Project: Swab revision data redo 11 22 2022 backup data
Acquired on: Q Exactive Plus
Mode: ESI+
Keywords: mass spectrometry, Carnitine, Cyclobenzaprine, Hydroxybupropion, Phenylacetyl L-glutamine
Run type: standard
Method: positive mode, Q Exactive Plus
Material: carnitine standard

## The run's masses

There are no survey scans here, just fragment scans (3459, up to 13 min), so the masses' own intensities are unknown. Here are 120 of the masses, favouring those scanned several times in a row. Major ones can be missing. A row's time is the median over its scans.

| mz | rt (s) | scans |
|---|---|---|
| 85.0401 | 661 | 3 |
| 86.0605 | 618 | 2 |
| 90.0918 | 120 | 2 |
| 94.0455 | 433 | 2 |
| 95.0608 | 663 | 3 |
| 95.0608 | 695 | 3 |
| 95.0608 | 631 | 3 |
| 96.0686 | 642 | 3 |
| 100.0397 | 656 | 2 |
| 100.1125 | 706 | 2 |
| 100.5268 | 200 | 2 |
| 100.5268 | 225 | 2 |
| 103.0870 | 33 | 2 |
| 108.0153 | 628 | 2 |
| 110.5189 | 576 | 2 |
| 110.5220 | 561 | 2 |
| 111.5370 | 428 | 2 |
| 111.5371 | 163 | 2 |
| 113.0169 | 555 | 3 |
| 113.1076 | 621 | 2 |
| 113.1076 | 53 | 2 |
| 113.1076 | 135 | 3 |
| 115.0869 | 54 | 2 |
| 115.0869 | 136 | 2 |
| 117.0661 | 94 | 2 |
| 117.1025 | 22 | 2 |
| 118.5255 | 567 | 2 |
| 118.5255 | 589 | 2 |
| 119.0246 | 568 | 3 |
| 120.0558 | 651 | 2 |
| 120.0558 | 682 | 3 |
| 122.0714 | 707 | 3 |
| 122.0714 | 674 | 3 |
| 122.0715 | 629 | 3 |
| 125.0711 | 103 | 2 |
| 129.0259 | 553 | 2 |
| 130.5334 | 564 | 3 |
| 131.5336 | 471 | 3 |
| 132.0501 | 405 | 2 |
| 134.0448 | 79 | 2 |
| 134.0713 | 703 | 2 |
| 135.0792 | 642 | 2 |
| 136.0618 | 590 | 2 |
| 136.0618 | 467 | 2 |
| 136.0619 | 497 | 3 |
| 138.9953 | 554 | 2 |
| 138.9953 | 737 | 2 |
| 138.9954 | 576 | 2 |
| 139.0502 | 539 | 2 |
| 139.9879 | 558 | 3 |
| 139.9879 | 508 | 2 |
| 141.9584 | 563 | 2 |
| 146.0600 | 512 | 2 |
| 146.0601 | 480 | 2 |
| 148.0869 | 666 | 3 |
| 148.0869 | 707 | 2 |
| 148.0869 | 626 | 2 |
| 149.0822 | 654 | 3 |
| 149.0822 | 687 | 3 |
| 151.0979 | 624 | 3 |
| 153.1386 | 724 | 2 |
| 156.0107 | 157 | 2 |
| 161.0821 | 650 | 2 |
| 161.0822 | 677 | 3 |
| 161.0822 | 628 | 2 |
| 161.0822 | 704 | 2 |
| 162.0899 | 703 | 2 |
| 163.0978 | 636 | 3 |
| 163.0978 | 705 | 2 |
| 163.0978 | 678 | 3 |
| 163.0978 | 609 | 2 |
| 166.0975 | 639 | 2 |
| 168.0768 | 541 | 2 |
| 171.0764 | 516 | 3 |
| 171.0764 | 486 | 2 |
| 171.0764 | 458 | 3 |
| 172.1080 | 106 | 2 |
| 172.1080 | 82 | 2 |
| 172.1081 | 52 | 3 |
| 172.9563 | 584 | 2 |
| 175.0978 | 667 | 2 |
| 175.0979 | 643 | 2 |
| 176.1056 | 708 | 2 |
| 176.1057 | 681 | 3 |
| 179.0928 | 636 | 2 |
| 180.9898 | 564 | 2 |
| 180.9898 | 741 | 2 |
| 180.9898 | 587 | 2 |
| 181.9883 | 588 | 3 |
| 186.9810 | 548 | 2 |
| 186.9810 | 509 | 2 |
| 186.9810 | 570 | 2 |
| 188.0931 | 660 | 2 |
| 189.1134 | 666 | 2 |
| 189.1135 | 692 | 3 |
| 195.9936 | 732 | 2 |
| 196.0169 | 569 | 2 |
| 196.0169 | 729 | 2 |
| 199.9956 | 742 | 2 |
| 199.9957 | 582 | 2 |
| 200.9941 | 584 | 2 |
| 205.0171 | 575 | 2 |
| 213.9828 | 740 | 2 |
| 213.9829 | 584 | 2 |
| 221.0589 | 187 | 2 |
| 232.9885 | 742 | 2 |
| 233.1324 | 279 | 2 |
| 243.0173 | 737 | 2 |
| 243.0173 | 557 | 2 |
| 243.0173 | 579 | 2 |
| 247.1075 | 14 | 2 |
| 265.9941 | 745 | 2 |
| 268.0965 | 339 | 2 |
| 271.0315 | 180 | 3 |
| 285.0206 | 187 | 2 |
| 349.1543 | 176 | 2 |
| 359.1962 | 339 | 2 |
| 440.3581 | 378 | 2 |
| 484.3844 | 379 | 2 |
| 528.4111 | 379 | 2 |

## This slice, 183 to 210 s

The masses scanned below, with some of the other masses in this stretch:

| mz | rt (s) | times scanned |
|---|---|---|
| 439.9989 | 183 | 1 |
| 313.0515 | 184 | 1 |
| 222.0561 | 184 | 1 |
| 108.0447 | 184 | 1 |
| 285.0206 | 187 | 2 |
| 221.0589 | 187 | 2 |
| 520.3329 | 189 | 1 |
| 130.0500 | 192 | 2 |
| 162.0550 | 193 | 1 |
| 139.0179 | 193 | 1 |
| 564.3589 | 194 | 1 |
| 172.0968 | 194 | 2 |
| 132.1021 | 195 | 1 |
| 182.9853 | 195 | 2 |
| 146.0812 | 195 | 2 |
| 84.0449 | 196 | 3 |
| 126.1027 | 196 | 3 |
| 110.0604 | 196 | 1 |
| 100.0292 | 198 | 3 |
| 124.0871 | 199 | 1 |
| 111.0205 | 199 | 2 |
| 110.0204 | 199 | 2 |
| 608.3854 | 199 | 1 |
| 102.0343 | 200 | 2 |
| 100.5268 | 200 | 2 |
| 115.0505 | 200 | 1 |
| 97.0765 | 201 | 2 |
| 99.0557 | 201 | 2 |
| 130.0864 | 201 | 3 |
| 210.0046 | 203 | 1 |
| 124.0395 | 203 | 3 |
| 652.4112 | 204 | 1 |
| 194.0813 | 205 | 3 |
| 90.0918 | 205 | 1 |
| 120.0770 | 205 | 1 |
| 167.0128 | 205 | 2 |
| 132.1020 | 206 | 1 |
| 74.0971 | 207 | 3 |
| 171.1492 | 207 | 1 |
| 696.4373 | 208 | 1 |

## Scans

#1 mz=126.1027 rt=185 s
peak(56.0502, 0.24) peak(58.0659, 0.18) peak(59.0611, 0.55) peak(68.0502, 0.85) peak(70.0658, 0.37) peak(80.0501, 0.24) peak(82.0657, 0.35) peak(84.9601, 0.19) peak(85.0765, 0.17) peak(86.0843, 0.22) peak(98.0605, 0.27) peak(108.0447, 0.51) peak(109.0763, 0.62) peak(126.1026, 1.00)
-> Composition C6H12N3+; not identified further. Confidence 0.99.
Annotated peaks: 126.1026 C6H12N3+ precursor; 109.0763 C6H9N2+; 85.0765 C4H9N2+; 82.0657 C5H8N+; 80.0501 C5H6N+; 70.0658 C4H8N+; 68.0502 C4H6N+; 59.0611 C2H7N2+; 58.0659 C3H8N+; 56.0502 C3H6N+

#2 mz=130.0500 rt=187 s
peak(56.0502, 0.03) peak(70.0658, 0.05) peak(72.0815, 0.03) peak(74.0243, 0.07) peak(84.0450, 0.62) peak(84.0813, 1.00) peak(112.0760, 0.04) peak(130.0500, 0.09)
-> Composition C5H8NO3+; not identified further.

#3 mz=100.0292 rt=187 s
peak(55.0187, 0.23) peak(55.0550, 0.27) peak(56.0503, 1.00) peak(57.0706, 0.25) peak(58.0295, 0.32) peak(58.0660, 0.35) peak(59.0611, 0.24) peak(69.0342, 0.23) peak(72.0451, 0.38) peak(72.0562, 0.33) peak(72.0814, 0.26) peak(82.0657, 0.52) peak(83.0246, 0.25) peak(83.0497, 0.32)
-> Low-mass fragments fit 83.0246 C3H3N2O+, 58.0295 C2H4NO+, 55.0187 C3H3O+.

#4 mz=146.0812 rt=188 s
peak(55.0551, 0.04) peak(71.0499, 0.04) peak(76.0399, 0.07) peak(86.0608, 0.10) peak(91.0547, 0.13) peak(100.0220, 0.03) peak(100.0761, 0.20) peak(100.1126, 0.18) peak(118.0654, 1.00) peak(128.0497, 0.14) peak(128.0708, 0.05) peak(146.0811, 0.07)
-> C6H12NO3+; most likely C6H11NO3 as [M+H]+. No structure assigned.

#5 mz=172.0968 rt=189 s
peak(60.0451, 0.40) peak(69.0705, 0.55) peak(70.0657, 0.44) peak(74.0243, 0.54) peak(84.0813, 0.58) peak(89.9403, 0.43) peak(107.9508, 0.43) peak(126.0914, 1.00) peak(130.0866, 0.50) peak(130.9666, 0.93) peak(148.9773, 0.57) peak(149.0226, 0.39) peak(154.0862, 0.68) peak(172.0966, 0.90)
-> C8H14NO3+; most likely C8H13NO3 as [M+H]+. No structure assigned. Confidence 0.84.
Annotated peaks: 172.0966 C8H14NO3+ precursor; 154.0862 C8H12NO2+; 130.0866 C6H12NO2+; 126.0914 C7H12NO+; 84.0813 C5H10N+; 74.0243 C2H4NO2+; 70.0657 C4H8N+; 69.0705 C5H9+; 60.0451 C2H6NO+

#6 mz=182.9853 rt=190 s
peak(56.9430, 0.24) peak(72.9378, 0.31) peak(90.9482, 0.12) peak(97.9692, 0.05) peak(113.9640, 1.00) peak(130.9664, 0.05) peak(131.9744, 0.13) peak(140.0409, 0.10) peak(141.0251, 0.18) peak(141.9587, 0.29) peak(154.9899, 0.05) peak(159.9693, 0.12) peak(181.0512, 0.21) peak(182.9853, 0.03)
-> Reads as iron adduct ion (FeC5H7N2O2+). Confidence 0.91.

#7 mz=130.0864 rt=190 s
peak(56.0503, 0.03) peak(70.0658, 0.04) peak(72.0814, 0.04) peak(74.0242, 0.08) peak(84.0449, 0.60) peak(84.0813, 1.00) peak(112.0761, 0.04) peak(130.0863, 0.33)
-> Composition C6H12NO2+; not identified further. Confidence 1.00. Class: Carboxylic acids and derivatives.
Annotated peaks: 130.0863 C6H12NO2+ precursor; 84.0813 C5H10N+; 84.0449 C4H6NO+; 74.0242 C2H4NO2+; 72.0814 C4H10N+

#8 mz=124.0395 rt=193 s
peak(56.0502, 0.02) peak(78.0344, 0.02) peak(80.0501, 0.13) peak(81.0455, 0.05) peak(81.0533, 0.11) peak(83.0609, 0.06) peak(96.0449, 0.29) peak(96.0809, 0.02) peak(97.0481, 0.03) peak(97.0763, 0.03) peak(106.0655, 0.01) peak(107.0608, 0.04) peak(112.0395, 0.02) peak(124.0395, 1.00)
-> [M+H]+ of C6H5NO2, probably nicotinic acid, O=C(O)c1cccnc1. Confidence 0.86. Class: Pyridines and derivatives.
Chance of each structure for C6H5NO2 [M+H]+: nicotinic acid, O=C(O)c1cccnc1 0.86; none of these 0.14
Annotated peaks: 124.0395 C6H6NO2+ precursor; 96.0449 C5H6NO+; 80.0501 C5H6N+; 78.0344 C5H4N+

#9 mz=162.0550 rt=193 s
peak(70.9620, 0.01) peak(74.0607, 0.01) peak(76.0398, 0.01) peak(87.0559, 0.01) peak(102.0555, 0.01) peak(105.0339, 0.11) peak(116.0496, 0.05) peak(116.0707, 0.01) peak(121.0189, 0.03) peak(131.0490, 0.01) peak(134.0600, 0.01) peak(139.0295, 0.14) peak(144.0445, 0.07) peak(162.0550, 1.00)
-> C9H8NO2+; most likely C9H7NO2 as [M+H]+. No structure assigned. Confidence 0.96.
Annotated peaks: 162.0550 C9H8NO2+ precursor; 144.0445 C9H6NO+; 134.0600 C8H8NO+; 116.0496 C8H6N+; 105.0339 C7H5O+

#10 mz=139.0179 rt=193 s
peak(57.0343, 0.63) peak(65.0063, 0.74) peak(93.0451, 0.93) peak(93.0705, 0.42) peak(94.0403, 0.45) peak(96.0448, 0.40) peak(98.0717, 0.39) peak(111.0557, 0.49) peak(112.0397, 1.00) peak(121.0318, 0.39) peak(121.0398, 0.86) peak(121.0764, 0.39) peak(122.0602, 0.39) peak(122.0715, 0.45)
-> Low-mass fragments fit 57.0343 C3H5O+.

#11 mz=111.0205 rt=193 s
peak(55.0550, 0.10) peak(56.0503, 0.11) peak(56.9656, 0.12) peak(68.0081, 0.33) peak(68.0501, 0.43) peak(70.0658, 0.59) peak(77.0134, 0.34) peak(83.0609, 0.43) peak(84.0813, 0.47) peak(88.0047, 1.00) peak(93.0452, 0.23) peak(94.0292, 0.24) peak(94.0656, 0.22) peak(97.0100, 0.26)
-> No confident match or formula.

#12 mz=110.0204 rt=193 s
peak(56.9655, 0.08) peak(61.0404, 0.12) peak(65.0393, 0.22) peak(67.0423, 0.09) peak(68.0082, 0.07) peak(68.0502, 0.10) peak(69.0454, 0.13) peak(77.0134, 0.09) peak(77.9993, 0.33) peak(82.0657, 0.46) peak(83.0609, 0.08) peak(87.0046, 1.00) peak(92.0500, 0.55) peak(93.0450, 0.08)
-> Low-mass fragments fit 65.0393 C5H5+.

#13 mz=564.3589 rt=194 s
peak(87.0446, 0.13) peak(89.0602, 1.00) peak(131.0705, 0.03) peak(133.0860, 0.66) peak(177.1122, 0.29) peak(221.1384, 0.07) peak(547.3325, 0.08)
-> [M+NH4]+, C24H50O13, C(COCCO)OCCOCCOCCOCCOCCOCCOCCOCCOCCOCCO, dodecaethylene glycol [level 2].
Annotated peaks: 547.3325 C24H51O13+; 221.1384 C10H21O5+ (piece *CCOCCOCCOCCOCCO); 177.1122 C8H17O4+ (piece *CCOCCOCCOCCO); 133.0860 C6H13O3+ (piece *CCOCCOCCO); 131.0705 C6H11O3+; 89.0602 C4H9O2+ (piece *CCOCCO); 87.0446 C4H7O2+

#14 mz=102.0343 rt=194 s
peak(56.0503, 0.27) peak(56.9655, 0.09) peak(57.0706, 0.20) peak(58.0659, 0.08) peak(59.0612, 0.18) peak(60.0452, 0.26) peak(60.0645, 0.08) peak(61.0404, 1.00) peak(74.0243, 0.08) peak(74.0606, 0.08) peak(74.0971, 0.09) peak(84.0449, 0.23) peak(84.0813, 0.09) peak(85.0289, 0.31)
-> Not annotated.

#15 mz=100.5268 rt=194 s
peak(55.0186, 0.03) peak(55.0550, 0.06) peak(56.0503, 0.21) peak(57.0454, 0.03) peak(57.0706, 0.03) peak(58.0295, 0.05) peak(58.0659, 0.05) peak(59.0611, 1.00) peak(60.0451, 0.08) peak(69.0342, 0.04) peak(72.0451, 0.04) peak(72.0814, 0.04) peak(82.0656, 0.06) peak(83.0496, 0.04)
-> Unknown.

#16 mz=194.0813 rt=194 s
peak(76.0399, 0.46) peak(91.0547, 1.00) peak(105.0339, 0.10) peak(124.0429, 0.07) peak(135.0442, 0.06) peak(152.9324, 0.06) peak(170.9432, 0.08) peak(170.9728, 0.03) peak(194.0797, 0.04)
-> Tentatively Phenylacetylglycine, O=C(O)CNC(=O)Cc1ccccc1 or a related isomer (C10H11NO3, [M+H]+). Confidence 0.52.
Chance of each structure for C10H11NO3 [M+H]+: Phenylacetylglycine, O=C(O)CNC(=O)Cc1ccccc1 0.36; none of these 0.64
Annotated peaks: 194.0797 C10H12NO3+ precursor; 135.0442 C8H7O2+; 105.0339 C7H5O+; 91.0547 C7H7+; 76.0399 C2H6NO2+

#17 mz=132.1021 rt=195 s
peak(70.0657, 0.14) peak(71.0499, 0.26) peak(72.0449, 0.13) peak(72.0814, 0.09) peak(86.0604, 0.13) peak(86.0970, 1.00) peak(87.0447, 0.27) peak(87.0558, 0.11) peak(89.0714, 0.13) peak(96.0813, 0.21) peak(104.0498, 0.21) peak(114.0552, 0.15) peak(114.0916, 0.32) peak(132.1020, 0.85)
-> C6H14NO2+; most likely C6H13NO2 as [M+H]+. No structure assigned. Confidence 0.98. Class: Carboxylic acids and derivatives.
Annotated peaks: 132.1020 C6H14NO2+ precursor; 114.0916 C6H12NO+; 96.0813 C6H10N+; 87.0447 C4H7O2+; 86.0970 C5H12N+; 86.0604 C4H8NO+; 72.0814 C4H10N+; 72.0449 C3H6NO+; 71.0499 C4H7O+; 70.0657 C4H8N+

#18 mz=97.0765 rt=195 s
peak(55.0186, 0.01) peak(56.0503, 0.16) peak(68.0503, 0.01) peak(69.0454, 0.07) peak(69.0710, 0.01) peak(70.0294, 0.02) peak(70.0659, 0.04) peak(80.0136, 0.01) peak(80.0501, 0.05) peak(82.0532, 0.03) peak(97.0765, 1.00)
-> Composition C5H9N2+; not identified further. Confidence 1.00.
Annotated peaks: 97.0765 C5H9N2+ precursor; 80.0501 C5H6N+; 70.0659 C4H8N+; 69.0454 C3H5N2+; 68.0503 C4H6N+; 56.0503 C3H6N+

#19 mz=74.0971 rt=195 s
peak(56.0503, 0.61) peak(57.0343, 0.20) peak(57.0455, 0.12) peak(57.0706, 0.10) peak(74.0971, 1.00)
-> Tentative composition C4H12N+.

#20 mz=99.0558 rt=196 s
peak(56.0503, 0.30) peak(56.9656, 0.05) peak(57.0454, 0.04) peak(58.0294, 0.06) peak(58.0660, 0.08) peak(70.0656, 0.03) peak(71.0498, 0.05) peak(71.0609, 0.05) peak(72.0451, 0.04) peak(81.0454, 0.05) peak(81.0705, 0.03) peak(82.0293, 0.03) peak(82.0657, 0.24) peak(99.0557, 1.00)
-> C4H7N2O+; most likely C4H6N2O as [M+H]+. No structure assigned. Confidence 0.89.
Annotated peaks: 99.0557 C4H7N2O+ precursor; 82.0293 C4H4NO+; 81.0454 C4H5N2+; 72.0451 C3H6NO+; 71.0609 C3H7N2+; 58.0294 C2H4NO+; 57.0454 C2H5N2+; 56.0503 C3H6N+

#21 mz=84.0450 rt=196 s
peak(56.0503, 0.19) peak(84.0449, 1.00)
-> C4H6NO+; most likely C4H5NO as [M+H]+. No structure assigned. Confidence 0.80.
Annotated peaks: 84.0449 C4H6NO+ precursor; 56.0503 C3H6N+

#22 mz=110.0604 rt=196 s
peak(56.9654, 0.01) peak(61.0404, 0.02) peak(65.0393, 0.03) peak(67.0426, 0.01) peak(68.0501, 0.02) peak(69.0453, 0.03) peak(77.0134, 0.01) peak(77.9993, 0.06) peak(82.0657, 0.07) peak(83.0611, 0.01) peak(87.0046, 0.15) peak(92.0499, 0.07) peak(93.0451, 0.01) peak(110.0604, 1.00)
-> Tentative composition C6H8NO+.

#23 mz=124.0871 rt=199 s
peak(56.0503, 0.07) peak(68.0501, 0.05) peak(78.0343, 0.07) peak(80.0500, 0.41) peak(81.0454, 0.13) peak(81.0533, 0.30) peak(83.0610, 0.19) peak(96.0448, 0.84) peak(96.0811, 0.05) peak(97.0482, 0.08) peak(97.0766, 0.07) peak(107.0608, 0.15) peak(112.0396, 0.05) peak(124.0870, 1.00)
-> C6H10N3+; most likely C6H9N3 as [M+H]+. No structure assigned.

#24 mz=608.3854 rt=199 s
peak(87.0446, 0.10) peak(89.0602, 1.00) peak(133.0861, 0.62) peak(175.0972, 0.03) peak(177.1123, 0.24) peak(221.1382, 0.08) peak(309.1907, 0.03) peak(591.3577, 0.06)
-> Formula C26H54O14, ion [M+NH4]+. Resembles HO-PEG13-OH (OCCOCCOCCOCCOCCOCCOCCOCCOCCOCCOCCOCCOCCO) but not peak for peak; possibly an isomer.
Annotated peaks: 309.1907 C14H29O7+; 221.1382 C10H21O5+; 177.1123 C8H17O4+; 133.0861 C6H13O3+; 89.0602 C4H9O2+; 87.0446 C4H7O2+

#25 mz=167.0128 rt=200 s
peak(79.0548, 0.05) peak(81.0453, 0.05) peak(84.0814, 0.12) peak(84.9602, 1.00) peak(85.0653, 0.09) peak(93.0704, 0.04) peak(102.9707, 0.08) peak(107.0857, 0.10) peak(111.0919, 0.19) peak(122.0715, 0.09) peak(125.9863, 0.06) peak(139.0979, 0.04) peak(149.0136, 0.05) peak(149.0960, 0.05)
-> Reads as inorganic or metal-containing ion. A better scan would help confirm this. Confidence 0.78.

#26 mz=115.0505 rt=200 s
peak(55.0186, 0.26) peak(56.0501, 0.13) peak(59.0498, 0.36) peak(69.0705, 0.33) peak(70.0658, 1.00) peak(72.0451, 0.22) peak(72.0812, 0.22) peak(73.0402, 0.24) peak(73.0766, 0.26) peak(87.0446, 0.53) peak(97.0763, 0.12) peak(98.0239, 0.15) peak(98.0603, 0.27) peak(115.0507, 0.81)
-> C4H7N2O2+; most likely C4H6N2O2 as [M+H]+. No structure assigned.

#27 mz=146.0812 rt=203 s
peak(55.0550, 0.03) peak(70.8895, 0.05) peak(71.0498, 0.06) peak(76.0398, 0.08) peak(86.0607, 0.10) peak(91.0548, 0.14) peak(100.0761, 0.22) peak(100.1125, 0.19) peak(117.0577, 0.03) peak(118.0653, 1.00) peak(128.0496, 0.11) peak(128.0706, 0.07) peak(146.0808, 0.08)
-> C6H12NO3+; most likely C6H11NO3 as [M+H]+. No structure assigned.

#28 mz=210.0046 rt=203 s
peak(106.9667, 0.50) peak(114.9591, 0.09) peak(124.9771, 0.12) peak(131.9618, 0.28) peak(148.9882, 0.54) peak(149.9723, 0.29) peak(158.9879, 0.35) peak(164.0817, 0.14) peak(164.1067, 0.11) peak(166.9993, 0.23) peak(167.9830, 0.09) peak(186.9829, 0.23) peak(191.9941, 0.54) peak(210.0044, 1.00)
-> Reads as inorganic or metal-containing ion. Confidence 0.80.

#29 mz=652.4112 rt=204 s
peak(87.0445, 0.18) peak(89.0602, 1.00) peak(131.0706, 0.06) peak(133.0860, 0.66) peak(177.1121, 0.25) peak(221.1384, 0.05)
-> Tentative: HO-PEG14-OH (C28H58O15, [M+NH4]+), OCCOCCOCCOCCOCCOCCOCCOCCOCCOCCOCCOCCOCCOCCO, or a close isomer.
Annotated peaks: 221.1384 C10H21O5+; 177.1121 C8H17O4+; 133.0860 C6H13O3+; 131.0706 C6H11O3+; 89.0602 C4H9O2+; 87.0445 C4H7O2+

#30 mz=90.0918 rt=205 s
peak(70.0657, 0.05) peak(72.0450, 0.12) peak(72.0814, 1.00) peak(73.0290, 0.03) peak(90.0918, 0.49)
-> Tentatively Dimethylethanolamine, CN(C)CCO or a related isomer (C4H11NO, [M+H]+). Confidence 0.52. Class: Organonitrogen compounds.
Chance of each structure for C4H11NO [M+H]+: Dimethylethanolamine, CN(C)CCO 0.45; none of these 0.55
Annotated peaks: 90.0918 C4H12NO+ precursor; 72.0814 C4H10N+

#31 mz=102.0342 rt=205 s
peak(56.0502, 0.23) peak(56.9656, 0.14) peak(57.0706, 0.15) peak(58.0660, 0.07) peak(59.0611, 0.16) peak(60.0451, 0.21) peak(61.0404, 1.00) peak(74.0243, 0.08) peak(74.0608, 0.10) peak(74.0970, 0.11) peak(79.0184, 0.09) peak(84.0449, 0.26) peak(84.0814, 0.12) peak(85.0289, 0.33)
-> No annotation.

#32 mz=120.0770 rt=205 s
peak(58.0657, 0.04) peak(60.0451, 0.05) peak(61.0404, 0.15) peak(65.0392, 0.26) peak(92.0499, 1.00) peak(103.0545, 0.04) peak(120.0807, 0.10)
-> Tentative composition C3H10N3O2+. This ion alone may not settle the call.

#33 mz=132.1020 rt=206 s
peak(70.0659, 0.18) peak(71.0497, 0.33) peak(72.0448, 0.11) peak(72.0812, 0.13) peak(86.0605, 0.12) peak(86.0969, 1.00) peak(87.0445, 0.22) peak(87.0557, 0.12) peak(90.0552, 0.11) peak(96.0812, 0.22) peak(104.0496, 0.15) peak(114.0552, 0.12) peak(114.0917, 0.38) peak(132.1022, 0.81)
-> C6H14NO2+; most likely C6H13NO2 as [M+H]+. No structure assigned. Confidence 0.98. Class: Carboxylic acids and derivatives.
Annotated peaks: 132.1022 C6H14NO2+ precursor; 114.0917 C6H12NO+; 96.0812 C6H10N+; 90.0552 C3H8NO2+; 87.0445 C4H7O2+; 86.0969 C5H12N+; 86.0605 C4H8NO+; 72.0812 C4H10N+; 72.0448 C3H6NO+; 71.0497 C4H7O+; 70.0659 C4H8N+

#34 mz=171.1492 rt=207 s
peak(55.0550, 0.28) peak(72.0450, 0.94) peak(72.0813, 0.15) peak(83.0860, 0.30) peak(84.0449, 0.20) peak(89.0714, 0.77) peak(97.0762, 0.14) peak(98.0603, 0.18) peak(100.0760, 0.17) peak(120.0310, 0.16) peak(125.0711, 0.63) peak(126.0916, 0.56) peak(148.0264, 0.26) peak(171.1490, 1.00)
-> C9H19N2O+; most likely C9H18N2O as [M+H]+. No structure assigned. Confidence 0.88.
Annotated peaks: 171.1490 C9H19N2O+ precursor; 126.0916 C7H12NO+; 100.0760 C5H10NO+; 98.0603 C5H8NO+; 97.0762 C5H9N2+; 89.0714 C3H9N2O+; 84.0449 C4H6NO+; 83.0860 C6H11+; 72.0813 C4H10N+; 72.0450 C3H6NO+; 55.0550 C4H7+

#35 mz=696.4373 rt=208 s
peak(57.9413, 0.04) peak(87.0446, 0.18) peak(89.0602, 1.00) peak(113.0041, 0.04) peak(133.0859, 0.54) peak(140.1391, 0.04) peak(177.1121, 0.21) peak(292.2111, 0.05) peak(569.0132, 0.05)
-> [M+NH4]+ of C30H62O16, probably HO-PEG15-OH, OCCOCCOCCOCCOCCOCCOCCOCCOCCOCCOCCOCCOCCOCCOCCO. Confidence 0.88. Class: Organooxygen compounds.
Chance of each structure for C30H62O16 [M+NH4]+: HO-PEG15-OH, OCCOCCOCCOCCOCCOCCOCCOCCOCCOCCOCCOCCOCCOCCOCCO 0.88; none of these 0.12
Annotated peaks: 292.2111 C14H30NO5+; 177.1121 C8H17O4+ (piece *CCOCCOCCOCCO); 133.0859 C6H13O3+ (piece *CCOCCOCCO); 89.0602 C4H9O2+ (piece *CCOCCO); 87.0446 C4H7O2+

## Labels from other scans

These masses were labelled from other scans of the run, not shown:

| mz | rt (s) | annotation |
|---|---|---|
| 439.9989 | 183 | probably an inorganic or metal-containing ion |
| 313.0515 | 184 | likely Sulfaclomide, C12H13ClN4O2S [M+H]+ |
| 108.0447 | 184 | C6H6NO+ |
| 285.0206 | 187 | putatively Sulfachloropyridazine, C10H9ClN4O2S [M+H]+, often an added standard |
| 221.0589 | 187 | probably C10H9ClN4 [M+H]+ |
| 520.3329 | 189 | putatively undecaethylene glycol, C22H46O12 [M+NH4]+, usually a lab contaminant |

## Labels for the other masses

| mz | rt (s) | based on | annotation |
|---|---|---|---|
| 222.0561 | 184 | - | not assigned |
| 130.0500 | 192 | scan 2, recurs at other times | probably C5H8NO3+ (perhaps background, or a peak's tail) |
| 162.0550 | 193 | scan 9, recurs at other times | probably C9H7NO2 [M+H]+ (perhaps background, or a peak's tail) |
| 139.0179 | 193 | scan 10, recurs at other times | not assigned (perhaps background, or a peak's tail) |
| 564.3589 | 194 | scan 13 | putatively dodecaethylene glycol, C24H50O13 [M+NH4]+, usually a lab contaminant |
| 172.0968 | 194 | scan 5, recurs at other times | probably C8H13NO3 [M+H]+ (perhaps background, or a peak's tail) |
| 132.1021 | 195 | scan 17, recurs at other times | probably C6H13NO2 [M+H]+ (perhaps background, or a peak's tail) |
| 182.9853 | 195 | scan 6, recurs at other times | probably an iron adduct ion (perhaps background, or a peak's tail) |
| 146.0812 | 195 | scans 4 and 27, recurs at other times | probably C6H11NO3 [M+H]+ (perhaps background, or a peak's tail) |
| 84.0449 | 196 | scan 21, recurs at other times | probably C4H5NO [M+H]+ (perhaps background, or a peak's tail) |
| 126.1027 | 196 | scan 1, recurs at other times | C6H12N3+ (perhaps background, or a peak's tail) |
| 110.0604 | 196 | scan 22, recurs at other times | tentatively C6H8NO+ (perhaps background, or a peak's tail) |
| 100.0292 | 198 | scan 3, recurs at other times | not assigned (perhaps background, or a peak's tail) |
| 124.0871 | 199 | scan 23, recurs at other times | probably C6H9N3 [M+H]+ (perhaps background, or a peak's tail) |
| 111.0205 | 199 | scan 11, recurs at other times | not assigned (perhaps background, or a peak's tail) |
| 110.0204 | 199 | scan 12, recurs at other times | not assigned (perhaps background, or a peak's tail) |
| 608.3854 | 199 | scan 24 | tentatively HO-PEG13-OH or an isomer, C26H54O14 [M+NH4]+, usually a lab contaminant |
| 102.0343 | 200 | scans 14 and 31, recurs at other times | not assigned (perhaps background, or a peak's tail) |
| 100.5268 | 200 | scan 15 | not assigned |
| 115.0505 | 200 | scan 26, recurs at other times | probably C4H6N2O2 [M+H]+ (perhaps background, or a peak's tail) |
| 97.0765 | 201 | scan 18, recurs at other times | C5H9N2+ (perhaps background, or a peak's tail) |
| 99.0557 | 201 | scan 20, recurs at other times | probably C4H6N2O [M+H]+ (perhaps background, or a peak's tail) |
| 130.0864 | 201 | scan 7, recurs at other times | C6H12NO2+ (perhaps background, or a peak's tail) |
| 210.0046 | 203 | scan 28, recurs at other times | probably an inorganic or metal-containing ion (perhaps background, or a peak's tail) |
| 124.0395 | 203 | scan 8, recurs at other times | likely nicotinic acid, C6H5NO2 [M+H]+ (perhaps background, or a peak's tail) |
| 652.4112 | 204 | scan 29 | tentatively HO-PEG14-OH or an isomer, C28H58O15 [M+NH4]+, usually a lab contaminant |
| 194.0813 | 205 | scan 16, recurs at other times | tentatively Phenylacetylglycine or an isomer, C10H11NO3 [M+H]+ (perhaps background, or a peak's tail) |
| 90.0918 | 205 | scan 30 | tentatively Dimethylethanolamine or an isomer, C4H11NO [M+H]+ |
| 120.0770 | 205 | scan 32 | tentatively C3H10N3O2+ |
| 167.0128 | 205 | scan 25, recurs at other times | probably an inorganic or metal-containing ion (perhaps background, or a peak's tail) |
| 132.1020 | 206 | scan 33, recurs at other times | probably C6H13NO2 [M+H]+ (perhaps background, or a peak's tail) |
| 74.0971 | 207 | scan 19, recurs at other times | tentatively C4H12N+ (perhaps background, or a peak's tail) |
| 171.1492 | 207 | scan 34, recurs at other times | probably C9H18N2O [M+H]+ (perhaps background, or a peak's tail) |
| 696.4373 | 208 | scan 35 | likely HO-PEG15-OH, C30H62O16 [M+NH4]+, usually a lab contaminant |